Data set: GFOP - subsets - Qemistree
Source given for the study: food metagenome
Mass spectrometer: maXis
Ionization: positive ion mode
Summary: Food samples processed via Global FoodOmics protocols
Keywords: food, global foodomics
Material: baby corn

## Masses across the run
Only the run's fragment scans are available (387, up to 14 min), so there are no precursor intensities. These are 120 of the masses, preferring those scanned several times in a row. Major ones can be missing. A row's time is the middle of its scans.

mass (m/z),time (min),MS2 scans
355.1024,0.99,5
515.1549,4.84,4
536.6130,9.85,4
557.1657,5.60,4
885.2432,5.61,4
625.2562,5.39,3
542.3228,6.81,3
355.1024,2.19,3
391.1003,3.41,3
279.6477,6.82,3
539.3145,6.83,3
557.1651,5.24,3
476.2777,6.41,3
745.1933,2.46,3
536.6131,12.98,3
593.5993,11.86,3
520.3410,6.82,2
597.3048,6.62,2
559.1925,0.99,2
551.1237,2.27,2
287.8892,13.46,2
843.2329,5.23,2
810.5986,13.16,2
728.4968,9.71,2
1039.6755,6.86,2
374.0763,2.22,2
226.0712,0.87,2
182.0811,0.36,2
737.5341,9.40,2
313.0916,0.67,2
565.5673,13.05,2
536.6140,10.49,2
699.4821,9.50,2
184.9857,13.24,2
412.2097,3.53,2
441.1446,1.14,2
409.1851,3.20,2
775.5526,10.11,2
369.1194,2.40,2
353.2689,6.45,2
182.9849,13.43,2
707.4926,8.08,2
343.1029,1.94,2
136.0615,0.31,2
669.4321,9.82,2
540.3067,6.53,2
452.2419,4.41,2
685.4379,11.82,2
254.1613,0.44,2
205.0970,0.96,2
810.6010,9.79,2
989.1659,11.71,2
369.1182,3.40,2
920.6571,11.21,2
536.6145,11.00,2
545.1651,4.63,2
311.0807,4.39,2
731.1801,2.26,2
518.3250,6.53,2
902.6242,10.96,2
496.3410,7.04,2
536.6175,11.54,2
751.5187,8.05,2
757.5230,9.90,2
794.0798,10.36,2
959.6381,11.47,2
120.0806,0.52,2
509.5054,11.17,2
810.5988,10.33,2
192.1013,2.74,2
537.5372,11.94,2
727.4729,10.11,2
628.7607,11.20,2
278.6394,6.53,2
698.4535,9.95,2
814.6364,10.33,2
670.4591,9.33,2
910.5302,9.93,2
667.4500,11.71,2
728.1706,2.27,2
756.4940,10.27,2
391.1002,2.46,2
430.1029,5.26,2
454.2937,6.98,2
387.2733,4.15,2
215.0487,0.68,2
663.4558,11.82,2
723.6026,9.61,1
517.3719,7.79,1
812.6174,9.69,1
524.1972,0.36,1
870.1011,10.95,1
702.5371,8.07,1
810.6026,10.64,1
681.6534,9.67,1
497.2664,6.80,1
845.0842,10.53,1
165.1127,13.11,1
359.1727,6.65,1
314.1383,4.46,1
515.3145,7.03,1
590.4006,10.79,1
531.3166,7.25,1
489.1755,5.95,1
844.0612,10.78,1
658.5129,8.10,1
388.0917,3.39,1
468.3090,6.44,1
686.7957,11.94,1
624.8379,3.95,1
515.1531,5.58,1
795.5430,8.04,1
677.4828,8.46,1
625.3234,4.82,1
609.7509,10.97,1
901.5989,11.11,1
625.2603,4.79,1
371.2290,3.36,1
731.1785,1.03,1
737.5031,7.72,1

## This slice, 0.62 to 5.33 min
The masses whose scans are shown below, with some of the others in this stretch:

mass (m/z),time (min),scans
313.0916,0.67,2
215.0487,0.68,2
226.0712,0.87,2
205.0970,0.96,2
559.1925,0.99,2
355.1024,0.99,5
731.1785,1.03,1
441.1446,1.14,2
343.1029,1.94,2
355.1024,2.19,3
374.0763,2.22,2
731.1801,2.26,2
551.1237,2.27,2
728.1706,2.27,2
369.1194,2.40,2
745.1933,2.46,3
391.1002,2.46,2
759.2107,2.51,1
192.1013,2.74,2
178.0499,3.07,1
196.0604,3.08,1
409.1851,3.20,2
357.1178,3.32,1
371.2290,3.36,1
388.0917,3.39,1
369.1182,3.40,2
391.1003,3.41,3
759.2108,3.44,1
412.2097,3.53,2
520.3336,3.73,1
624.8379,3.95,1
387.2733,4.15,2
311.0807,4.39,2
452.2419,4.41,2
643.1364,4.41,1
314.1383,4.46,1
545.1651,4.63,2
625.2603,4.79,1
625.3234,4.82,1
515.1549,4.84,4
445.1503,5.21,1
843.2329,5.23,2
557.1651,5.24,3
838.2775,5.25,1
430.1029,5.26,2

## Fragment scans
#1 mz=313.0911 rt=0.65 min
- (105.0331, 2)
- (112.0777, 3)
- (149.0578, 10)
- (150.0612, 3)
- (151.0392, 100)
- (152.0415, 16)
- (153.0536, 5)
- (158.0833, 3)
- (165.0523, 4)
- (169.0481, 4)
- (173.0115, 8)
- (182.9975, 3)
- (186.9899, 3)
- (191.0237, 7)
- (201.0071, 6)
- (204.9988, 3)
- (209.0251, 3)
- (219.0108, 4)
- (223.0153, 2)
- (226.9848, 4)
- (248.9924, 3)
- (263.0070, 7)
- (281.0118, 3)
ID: Losses from the precursor: C6H10O5 to 151.0392. Tentative composition C12H18NaO8+. This scan alone may not settle the call.
Candidates for C12H18O8 [M+Na]+, with the chance of each: 2,5-dimethyl-4-hydroxy-3(2H)-furanone beta-glucopyranoside, CC1=C(OC2OC(CO)C(O)C(O)C2O)C(=O)C(C)O1, p=0.29 | CC1=C(OC2OC(CO)C(O)C(O)C2O)OC(C)C1=O, p=0.05 | CC1=C(OC2OC(CO)C(O)C(O)C2O)C(=O)OC1C, p=0.04 | something else, p=0.62

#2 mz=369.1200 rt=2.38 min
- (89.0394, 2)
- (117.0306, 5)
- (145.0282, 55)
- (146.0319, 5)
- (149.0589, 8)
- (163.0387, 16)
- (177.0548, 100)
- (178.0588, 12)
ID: [M+H]+ of C17H20O9; best candidate, uncertain: 3-O-Feruloylquinic acid, COc1cc(C=CC(=O)OC2CC(O)(C(=O)O)CC(O)C2O)ccc1O.
Candidates for C17H20O9 [M+H]+, with the chance of each: 3-O-Feruloylquinic acid, COc1cc(C=CC(=O)OC2CC(O)(C(=O)O)CC(O)C2O)ccc1O, p=0.55 | COc1ccc(C=CC(=O)OC2CC(O)(C(=O)O)CC(O)C2O)cc1O, p=0.08 | 4-Feruloylquinic acid, COc1cc(C=CC(=O)OC2C(O)CC(O)(C(=O)O)CC2O)ccc1O, p=0.04 | something else, p=0.33

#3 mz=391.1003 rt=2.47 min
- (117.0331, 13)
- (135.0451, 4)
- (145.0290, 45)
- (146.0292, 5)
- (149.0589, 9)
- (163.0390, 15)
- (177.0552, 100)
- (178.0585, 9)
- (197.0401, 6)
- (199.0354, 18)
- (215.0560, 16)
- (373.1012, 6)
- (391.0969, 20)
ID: Elutes with scan 2, and the two masses fit one molecule, C17H20O9, as [M+H]+ there and [M+Na]+ here. So this ion is probably C17H20NaO9+.

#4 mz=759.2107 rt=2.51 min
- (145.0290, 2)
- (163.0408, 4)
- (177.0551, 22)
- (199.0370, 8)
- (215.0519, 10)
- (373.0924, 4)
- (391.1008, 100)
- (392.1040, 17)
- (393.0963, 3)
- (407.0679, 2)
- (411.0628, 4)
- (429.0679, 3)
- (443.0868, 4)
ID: The ion is C34H40NaO18+.

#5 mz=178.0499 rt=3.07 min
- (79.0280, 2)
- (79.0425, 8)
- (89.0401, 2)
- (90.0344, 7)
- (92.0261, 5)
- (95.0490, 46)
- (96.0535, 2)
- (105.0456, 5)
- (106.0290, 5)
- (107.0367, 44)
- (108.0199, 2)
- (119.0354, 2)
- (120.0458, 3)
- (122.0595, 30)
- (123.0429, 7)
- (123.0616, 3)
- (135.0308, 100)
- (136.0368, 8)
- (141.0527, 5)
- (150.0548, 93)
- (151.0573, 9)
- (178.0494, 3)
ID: The ion is C9H8NO3+.

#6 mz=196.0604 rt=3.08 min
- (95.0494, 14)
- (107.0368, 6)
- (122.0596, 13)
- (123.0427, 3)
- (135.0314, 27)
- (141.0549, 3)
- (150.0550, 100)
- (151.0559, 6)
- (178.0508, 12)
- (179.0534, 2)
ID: Likely formula C9H9NO4 ([M+H]+, ion C9H10NO4+).
Candidates for C9H9NO4 [M+H]+, with the chance of each: 2-Hydroxy-7-methoxy-2H-1,4-benzoxazin-3(4H)-one, COc1ccc2c(c1)OC(O)C(=O)N2, p=0.29 | something else, p=0.71

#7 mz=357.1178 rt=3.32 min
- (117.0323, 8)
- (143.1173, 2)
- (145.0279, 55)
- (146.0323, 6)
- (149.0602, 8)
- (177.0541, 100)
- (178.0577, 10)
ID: Likely formula C16H20O9 ([M+H]+, ion C16H21O9+).
Candidates for C16H20O9 [M+H]+, with the chance of each: Feruloyl Hexoside, COc1cc(C=CC(=O)OC2OC(CO)C(O)C(O)C2O)ccc1O, p=0.20 | HY-N2723, COc1cc(C=CC(=O)OCC2OC(O)C(O)C(O)C2O)ccc1O, p=0.08 | something else, p=0.72

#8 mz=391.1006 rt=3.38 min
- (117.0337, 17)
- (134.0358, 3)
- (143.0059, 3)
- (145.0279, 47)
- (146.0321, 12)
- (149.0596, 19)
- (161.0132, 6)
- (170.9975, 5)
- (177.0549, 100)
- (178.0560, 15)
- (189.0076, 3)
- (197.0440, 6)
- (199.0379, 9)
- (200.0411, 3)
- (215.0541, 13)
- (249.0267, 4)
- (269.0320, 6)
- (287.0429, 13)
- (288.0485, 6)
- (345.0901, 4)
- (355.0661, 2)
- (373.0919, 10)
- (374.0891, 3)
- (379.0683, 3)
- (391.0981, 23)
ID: C17H20O9, [M+Na]+: 3-O-Feruloylquinic acid or an isomer (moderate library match). COc1cc(C=CC(=O)OC2CC(O)(C(=O)O)CC(O)C2O)ccc1O Alternative with the same formula: 4-Feruloylquinic acid (COc1cc(C=CC(=O)OC2C(O)CC(O)(C(=O)O)CC2O)ccc1O).

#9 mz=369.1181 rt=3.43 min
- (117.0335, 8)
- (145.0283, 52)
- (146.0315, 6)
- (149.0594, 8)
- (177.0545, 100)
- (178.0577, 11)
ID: Elutes with scan 8, and the two masses fit one molecule, C17H20O9, as [M+Na]+ there and [M+H]+ here. Without that clue: [M+H]+, C17H20O9, c1(OC)cc(C=CC(=O)OC2C(O)CC(O)(C(=O)O)CC2O)ccc1O, 4-Feruloylquinic acid [level 2] The spectrum does not separate it from 3-O-Feruloylquinic acid (COc1cc(C=CC(=O)OC2CC(O)(C(=O)O)CC(O)C2O)ccc1O).

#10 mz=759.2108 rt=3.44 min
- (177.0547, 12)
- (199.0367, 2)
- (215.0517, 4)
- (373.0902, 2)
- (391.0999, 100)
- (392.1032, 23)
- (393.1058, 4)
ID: Comes out with scan 9, and together they fit one molecule, C17H20O9, as [M+H]+ there and [2M+Na]+ here. So this ion is probably C34H40NaO18+.

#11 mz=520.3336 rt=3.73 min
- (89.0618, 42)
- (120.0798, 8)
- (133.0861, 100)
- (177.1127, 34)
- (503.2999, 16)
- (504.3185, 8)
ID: C22H46O12, seen as [M+NH4]+; assigned to undecaethylene glycol, OCCOCCOCCOCCOCCOCCOCCOCCOCCOCCOCCO.
Candidates for C22H46O12 [M+NH4]+, with the chance of each: undecaethylene glycol, OCCOCCOCCOCCOCCOCCOCCOCCOCCOCCOCCO, p=0.93 | something else, p=0.07

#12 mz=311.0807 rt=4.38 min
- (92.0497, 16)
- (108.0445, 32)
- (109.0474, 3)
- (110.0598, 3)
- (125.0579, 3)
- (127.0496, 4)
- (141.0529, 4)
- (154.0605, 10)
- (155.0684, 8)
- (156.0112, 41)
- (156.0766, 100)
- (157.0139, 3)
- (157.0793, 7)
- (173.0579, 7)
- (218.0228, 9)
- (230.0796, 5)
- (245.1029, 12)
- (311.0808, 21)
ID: Likely Sulfadimethoxine, COc1cc(NS(=O)(=O)c2ccc(N)cc2)nc(OC)n1 (C12H14N4O4S, [M+H]+).
Candidates for C12H14N4O4S [M+H]+, with the chance of each: Sulfadimethoxine, COc1cc(NS(=O)(=O)c2ccc(N)cc2)nc(OC)n1, p=0.79 | sulphamoprine, COc1cc(OC)nc(NS(=O)(=O)c2ccc(N)cc2)n1, p=0.09 | Sulfadoxine, COc1ncnc(NS(=O)(=O)c2ccc(N)cc2)c1OC, p=0.05 | something else, p=0.07

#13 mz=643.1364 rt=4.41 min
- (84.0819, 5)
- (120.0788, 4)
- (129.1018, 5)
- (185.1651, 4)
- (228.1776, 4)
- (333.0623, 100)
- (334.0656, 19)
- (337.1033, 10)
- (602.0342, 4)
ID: Comes out with scan 12, and together they fit one molecule, C12H14N4O4S, as [M+H]+ there and [2M+Na]+ here. That would make the ion C24H28N8NaO8S2+.

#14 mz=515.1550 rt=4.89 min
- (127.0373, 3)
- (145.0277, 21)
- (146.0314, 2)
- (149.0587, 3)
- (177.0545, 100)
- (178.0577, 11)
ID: Tentative composition C26H27O11+.

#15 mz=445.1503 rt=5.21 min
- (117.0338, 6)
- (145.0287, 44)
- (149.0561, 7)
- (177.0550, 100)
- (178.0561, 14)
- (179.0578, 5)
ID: [M+H]+ of C23H24O9; best candidate, uncertain: Diferuloyl glycerol, COc1cc(C=CC(=O)OCC(O)COC(=O)C=Cc2ccc(O)c(OC)c2)ccc1O.
Candidates for C23H24O9 [M+H]+, with the chance of each: Diferuloyl glycerol, COc1cc(C=CC(=O)OCC(O)COC(=O)C=Cc2ccc(O)c(OC)c2)ccc1O, p=0.61 | 1,2-diferuloyl-glycerol, COc1cc(C=CC(=O)OCC(CO)OC(=O)C=Cc2ccc(O)c(OC)c2)ccc1O, p=0.26 | something else, p=0.13

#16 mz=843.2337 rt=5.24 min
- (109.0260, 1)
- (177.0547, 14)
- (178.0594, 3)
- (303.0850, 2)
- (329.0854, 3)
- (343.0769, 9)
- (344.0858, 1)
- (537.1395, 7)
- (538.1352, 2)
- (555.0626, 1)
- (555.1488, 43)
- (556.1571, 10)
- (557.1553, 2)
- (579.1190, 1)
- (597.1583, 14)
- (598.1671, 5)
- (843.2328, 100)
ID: Tentatively COc1cc(C=CC(=O)OCC2OC(COC(C)=O)(OC3OC(COC(C)=O)C(O)C(O)C3OC(C)=O)C(OC(=O)C=Cc3ccc(O)c(OC)c3)C2O)ccc1O or a related isomer (C38H44O20, [M+Na]+).

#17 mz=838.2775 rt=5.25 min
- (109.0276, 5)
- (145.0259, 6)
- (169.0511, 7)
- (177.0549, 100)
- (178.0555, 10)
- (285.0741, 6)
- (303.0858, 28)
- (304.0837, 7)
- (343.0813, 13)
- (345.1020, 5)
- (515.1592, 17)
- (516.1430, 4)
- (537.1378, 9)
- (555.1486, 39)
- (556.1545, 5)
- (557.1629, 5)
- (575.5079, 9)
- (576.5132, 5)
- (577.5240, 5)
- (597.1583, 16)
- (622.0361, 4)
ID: Appears at about the same time as scan 16, and the two masses fit one molecule, C38H44O20, as [M+Na]+ there and [M+NH4]+ here. The ion is then C38H48NO20+.
Candidates for C38H44O20 [M+NH4]+, with the chance of each: COc1cc(C=CC(=O)OCC2OC(COC(C)=O)(OC3OC(COC(C)=O)C(O)C(O)C3OC(C)=O)C(OC(=O)C=Cc3ccc(O)c(OC)c3)C2O)ccc1O, p=0.18 | COc1cc(C=CC(=O)OCC2OC(COC(C)=O)(OC3OC(COC(C)=O)C(O)C(O)C3O)C(OC(=O)C=Cc3ccc(O)c(OC)c3)C2OC(C)=O)ccc1O, p=0.10 | Smiglaside C (Not validated), COc1cc(C=CC(=O)OCC2OC(CO)(OC3OC(COC(C)=O)C(OC(C)=O)C(O)C3OC(C)=O)C(OC(=O)C=Cc3ccc(O)c(OC)c3)C2O)ccc1O, p=0.08 | something else, p=0.64

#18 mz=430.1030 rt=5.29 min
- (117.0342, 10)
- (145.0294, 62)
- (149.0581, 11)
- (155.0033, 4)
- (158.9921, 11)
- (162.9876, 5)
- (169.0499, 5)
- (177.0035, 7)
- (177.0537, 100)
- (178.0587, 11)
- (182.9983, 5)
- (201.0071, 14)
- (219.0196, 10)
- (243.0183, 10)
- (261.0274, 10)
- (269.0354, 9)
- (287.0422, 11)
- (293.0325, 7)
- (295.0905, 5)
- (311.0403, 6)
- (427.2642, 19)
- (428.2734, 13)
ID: No formula scored well. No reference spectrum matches.

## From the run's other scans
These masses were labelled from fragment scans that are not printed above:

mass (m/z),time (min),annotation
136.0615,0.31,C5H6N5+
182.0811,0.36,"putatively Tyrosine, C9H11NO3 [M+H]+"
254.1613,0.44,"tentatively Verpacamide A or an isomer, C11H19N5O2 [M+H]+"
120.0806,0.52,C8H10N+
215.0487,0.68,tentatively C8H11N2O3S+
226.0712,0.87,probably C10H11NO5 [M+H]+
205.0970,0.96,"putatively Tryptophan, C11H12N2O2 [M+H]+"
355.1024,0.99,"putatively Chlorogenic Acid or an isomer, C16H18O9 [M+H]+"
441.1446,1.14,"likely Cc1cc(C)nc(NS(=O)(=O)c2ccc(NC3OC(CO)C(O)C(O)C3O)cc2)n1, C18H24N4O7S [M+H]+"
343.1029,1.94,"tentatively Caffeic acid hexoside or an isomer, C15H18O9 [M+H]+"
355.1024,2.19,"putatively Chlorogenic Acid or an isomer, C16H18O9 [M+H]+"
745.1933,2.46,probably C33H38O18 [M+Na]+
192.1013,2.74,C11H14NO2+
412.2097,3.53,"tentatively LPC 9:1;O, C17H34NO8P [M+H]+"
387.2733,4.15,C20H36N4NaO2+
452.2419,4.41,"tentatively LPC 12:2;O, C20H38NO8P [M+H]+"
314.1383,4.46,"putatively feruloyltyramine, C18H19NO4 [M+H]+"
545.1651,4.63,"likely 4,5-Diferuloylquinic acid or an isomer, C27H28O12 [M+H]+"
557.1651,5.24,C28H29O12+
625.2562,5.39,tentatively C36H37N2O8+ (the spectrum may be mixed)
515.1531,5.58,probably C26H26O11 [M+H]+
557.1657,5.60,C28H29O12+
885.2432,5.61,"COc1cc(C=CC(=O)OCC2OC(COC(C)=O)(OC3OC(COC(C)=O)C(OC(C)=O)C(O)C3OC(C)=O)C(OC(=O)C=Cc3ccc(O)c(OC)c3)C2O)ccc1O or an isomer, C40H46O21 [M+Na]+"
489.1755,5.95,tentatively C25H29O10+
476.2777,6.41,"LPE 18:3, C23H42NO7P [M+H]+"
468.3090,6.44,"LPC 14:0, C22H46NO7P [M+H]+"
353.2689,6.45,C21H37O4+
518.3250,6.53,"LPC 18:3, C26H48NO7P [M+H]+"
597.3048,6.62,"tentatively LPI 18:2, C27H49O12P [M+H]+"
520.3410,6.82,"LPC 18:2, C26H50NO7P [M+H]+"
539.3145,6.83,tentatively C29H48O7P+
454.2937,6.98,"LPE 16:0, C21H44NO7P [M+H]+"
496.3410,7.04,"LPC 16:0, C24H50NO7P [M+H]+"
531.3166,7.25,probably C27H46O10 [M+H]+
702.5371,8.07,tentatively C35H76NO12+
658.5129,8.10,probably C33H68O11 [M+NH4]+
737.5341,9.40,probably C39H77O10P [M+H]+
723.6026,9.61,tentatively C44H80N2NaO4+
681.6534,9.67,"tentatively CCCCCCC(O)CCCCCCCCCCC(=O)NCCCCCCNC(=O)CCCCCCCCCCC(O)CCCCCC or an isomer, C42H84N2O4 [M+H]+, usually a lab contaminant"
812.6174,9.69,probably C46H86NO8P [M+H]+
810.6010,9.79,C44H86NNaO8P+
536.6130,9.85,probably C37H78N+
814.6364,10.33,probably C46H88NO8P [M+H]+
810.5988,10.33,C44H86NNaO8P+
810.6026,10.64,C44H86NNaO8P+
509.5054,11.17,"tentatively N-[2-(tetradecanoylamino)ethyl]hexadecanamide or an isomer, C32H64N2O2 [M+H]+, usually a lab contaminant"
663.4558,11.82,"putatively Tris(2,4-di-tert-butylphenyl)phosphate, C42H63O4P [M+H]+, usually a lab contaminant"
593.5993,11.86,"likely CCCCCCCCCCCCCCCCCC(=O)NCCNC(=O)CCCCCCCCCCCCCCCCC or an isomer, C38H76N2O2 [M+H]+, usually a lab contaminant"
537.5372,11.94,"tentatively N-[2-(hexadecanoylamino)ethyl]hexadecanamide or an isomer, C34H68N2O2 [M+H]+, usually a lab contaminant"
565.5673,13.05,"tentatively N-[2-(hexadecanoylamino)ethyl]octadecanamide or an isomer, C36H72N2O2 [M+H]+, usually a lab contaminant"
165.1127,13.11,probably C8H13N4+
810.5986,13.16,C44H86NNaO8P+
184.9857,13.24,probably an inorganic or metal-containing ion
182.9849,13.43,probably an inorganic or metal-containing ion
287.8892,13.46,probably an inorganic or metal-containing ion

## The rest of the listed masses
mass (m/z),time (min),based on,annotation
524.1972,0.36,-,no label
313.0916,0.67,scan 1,tentatively C12H18NaO8+
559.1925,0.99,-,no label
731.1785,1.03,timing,probably [2M+Na]+ of the molecule that gives 355.1024 (putatively Chlorogenic Acid or an isomer)
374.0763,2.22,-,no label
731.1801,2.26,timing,probably [2M+Na]+ of the molecule that gives 355.1024 (putatively Chlorogenic Acid or an isomer)
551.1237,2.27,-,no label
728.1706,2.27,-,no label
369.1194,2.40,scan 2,"tentatively 3-O-Feruloylquinic acid, C17H20O9 [M+H]+"
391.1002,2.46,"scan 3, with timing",probably [M+Na]+ of the molecule that gives 369.1194 (tentatively 3-O-Feruloylquinic acid)
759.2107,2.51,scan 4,C34H40NaO18+
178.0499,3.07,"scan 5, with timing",probably [M+H-H2O]+ of the molecule that gives 196.0604 (C9H9NO4)
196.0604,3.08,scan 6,probably C9H9NO4 [M+H]+
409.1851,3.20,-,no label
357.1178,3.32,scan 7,probably C16H20O9 [M+H]+
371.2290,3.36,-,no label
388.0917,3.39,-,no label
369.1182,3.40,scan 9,"putatively 4-Feruloylquinic acid or an isomer, C17H20O9 [M+H]+"
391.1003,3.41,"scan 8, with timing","tentatively 3-O-Feruloylquinic acid or an isomer, C17H20O9 [M+Na]+, though it may just be [M+Na]+ of the molecule that gives 369.1182 (putatively 4-Feruloylquinic acid or an isomer)"
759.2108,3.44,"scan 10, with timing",probably [2M+Na]+ of the molecule that gives 369.1182 (putatively 4-Feruloylquinic acid or an isomer)
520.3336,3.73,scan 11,"undecaethylene glycol, C22H46O12 [M+NH4]+, usually a lab contaminant"
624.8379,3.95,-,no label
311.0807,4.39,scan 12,"likely Sulfadimethoxine, C12H14N4O4S [M+H]+, often an added standard"
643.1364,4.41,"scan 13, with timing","probably [2M+Na]+ of the molecule that gives 311.0807 (likely Sulfadimethoxine), often an added standard"
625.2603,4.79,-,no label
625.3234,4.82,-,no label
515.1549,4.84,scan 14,tentatively C26H27O11+
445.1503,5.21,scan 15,"tentatively Diferuloyl glycerol, C23H24O9 [M+H]+"
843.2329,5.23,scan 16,"tentatively COc1cc(C=CC(=O)OCC2OC(COC(C)=O)(OC3OC(COC(C)=O)C(O)C(O)C3OC(C)=O)C(OC(=O)C=Cc3ccc(O)c(OC)c3)C2O)ccc1O or an isomer, C38H44O20 [M+Na]+"
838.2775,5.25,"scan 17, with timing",probably [M+NH4]+ of the molecule that gives 843.2329 (C38H44O20)
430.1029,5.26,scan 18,no label
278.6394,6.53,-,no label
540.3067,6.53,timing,probably [M+Na]+ of the molecule that gives 518.3250 (LPC 18:3)
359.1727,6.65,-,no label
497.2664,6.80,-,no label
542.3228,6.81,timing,probably [M+Na]+ of the molecule that gives 520.3410 (LPC 18:2)
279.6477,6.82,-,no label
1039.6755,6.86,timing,probably [2M+H]+ of the molecule that gives 520.3410 (LPC 18:2)
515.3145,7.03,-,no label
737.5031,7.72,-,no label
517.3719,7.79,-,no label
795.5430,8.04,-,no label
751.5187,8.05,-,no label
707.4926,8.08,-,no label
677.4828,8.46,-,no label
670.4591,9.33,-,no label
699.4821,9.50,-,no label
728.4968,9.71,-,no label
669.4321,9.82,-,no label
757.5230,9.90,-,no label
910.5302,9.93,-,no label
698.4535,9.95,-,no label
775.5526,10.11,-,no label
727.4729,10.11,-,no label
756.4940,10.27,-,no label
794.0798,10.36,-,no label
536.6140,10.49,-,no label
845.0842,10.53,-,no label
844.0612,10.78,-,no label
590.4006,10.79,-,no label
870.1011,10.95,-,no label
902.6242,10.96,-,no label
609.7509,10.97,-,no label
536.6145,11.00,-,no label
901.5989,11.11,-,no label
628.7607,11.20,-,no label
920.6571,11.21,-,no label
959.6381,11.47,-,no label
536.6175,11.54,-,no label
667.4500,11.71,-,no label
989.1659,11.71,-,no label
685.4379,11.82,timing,"probably [M+Na]+ of the molecule that gives 663.4558 (putatively Tris(2,4-di-tert-butylphenyl)phosphate), usually a lab contaminant"
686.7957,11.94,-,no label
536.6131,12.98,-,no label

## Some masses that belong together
- At 0.99 min, 2 masses probably come from one molecule, putatively Chlorogenic Acid or an isomer (C16H18O9): 355.1024 [M+H]+ and 731.1785 [2M+Na]+.
- At 2.19 min, 2 masses probably come from one molecule, putatively Chlorogenic Acid or an isomer (C16H18O9): 355.1024 [M+H]+ and 731.1801 [2M+Na]+.
- At 2.40 min, 2 masses probably come from one molecule, tentatively 3-O-Feruloylquinic acid (C17H20O9): 369.1194 [M+H]+ and 391.1002 [M+Na]+.
- At 3.08 min, 2 masses probably come from one molecule, C9H9NO4: 196.0604 [M+H]+ and 178.0499 [M+H-H2O]+.
- At 3.40 min, 2 masses probably come from one molecule, putatively 4-Feruloylquinic acid or an isomer (C17H20O9): 369.1182 [M+H]+ and 759.2108 [2M+Na]+.
- At 4.39 min, 2 masses probably come from one molecule, likely Sulfadimethoxine (C12H14N4O4S), often an added standard: 311.0807 [M+H]+ and 643.1364 [2M+Na]+.
- At 5.23 min, 2 masses probably come from one molecule, tentatively COc1cc(C=CC(=O)OCC2OC(COC(C)=O)(OC3OC(COC(C)=O)C(O)C(O)C3OC(C)=O)C(OC(=O)C=Cc3ccc(O)c(OC)c3)C2O)ccc1O or an isomer (C38H44O20): 843.2329 [M+Na]+ and 838.2775 [M+NH4]+.
- At 6.53 min, 2 masses probably come from one molecule, LPC 18:3 (C26H48NO7P): 518.3250 [M+H]+ and 540.3067 [M+Na]+.
- At 6.82 min, 3 masses probably come from one molecule, LPC 18:2 (C26H50NO7P): 520.3410 [M+H]+, 542.3228 [M+Na]+ and 1039.6755 [2M+H]+.
- At 11.82 min, 2 masses probably come from one molecule, putatively Tris(2,4-di-tert-butylphenyl)phosphate (C42H63O4P), usually a lab contaminant: 663.4558 [M+H]+ and 685.4379 [M+Na]+.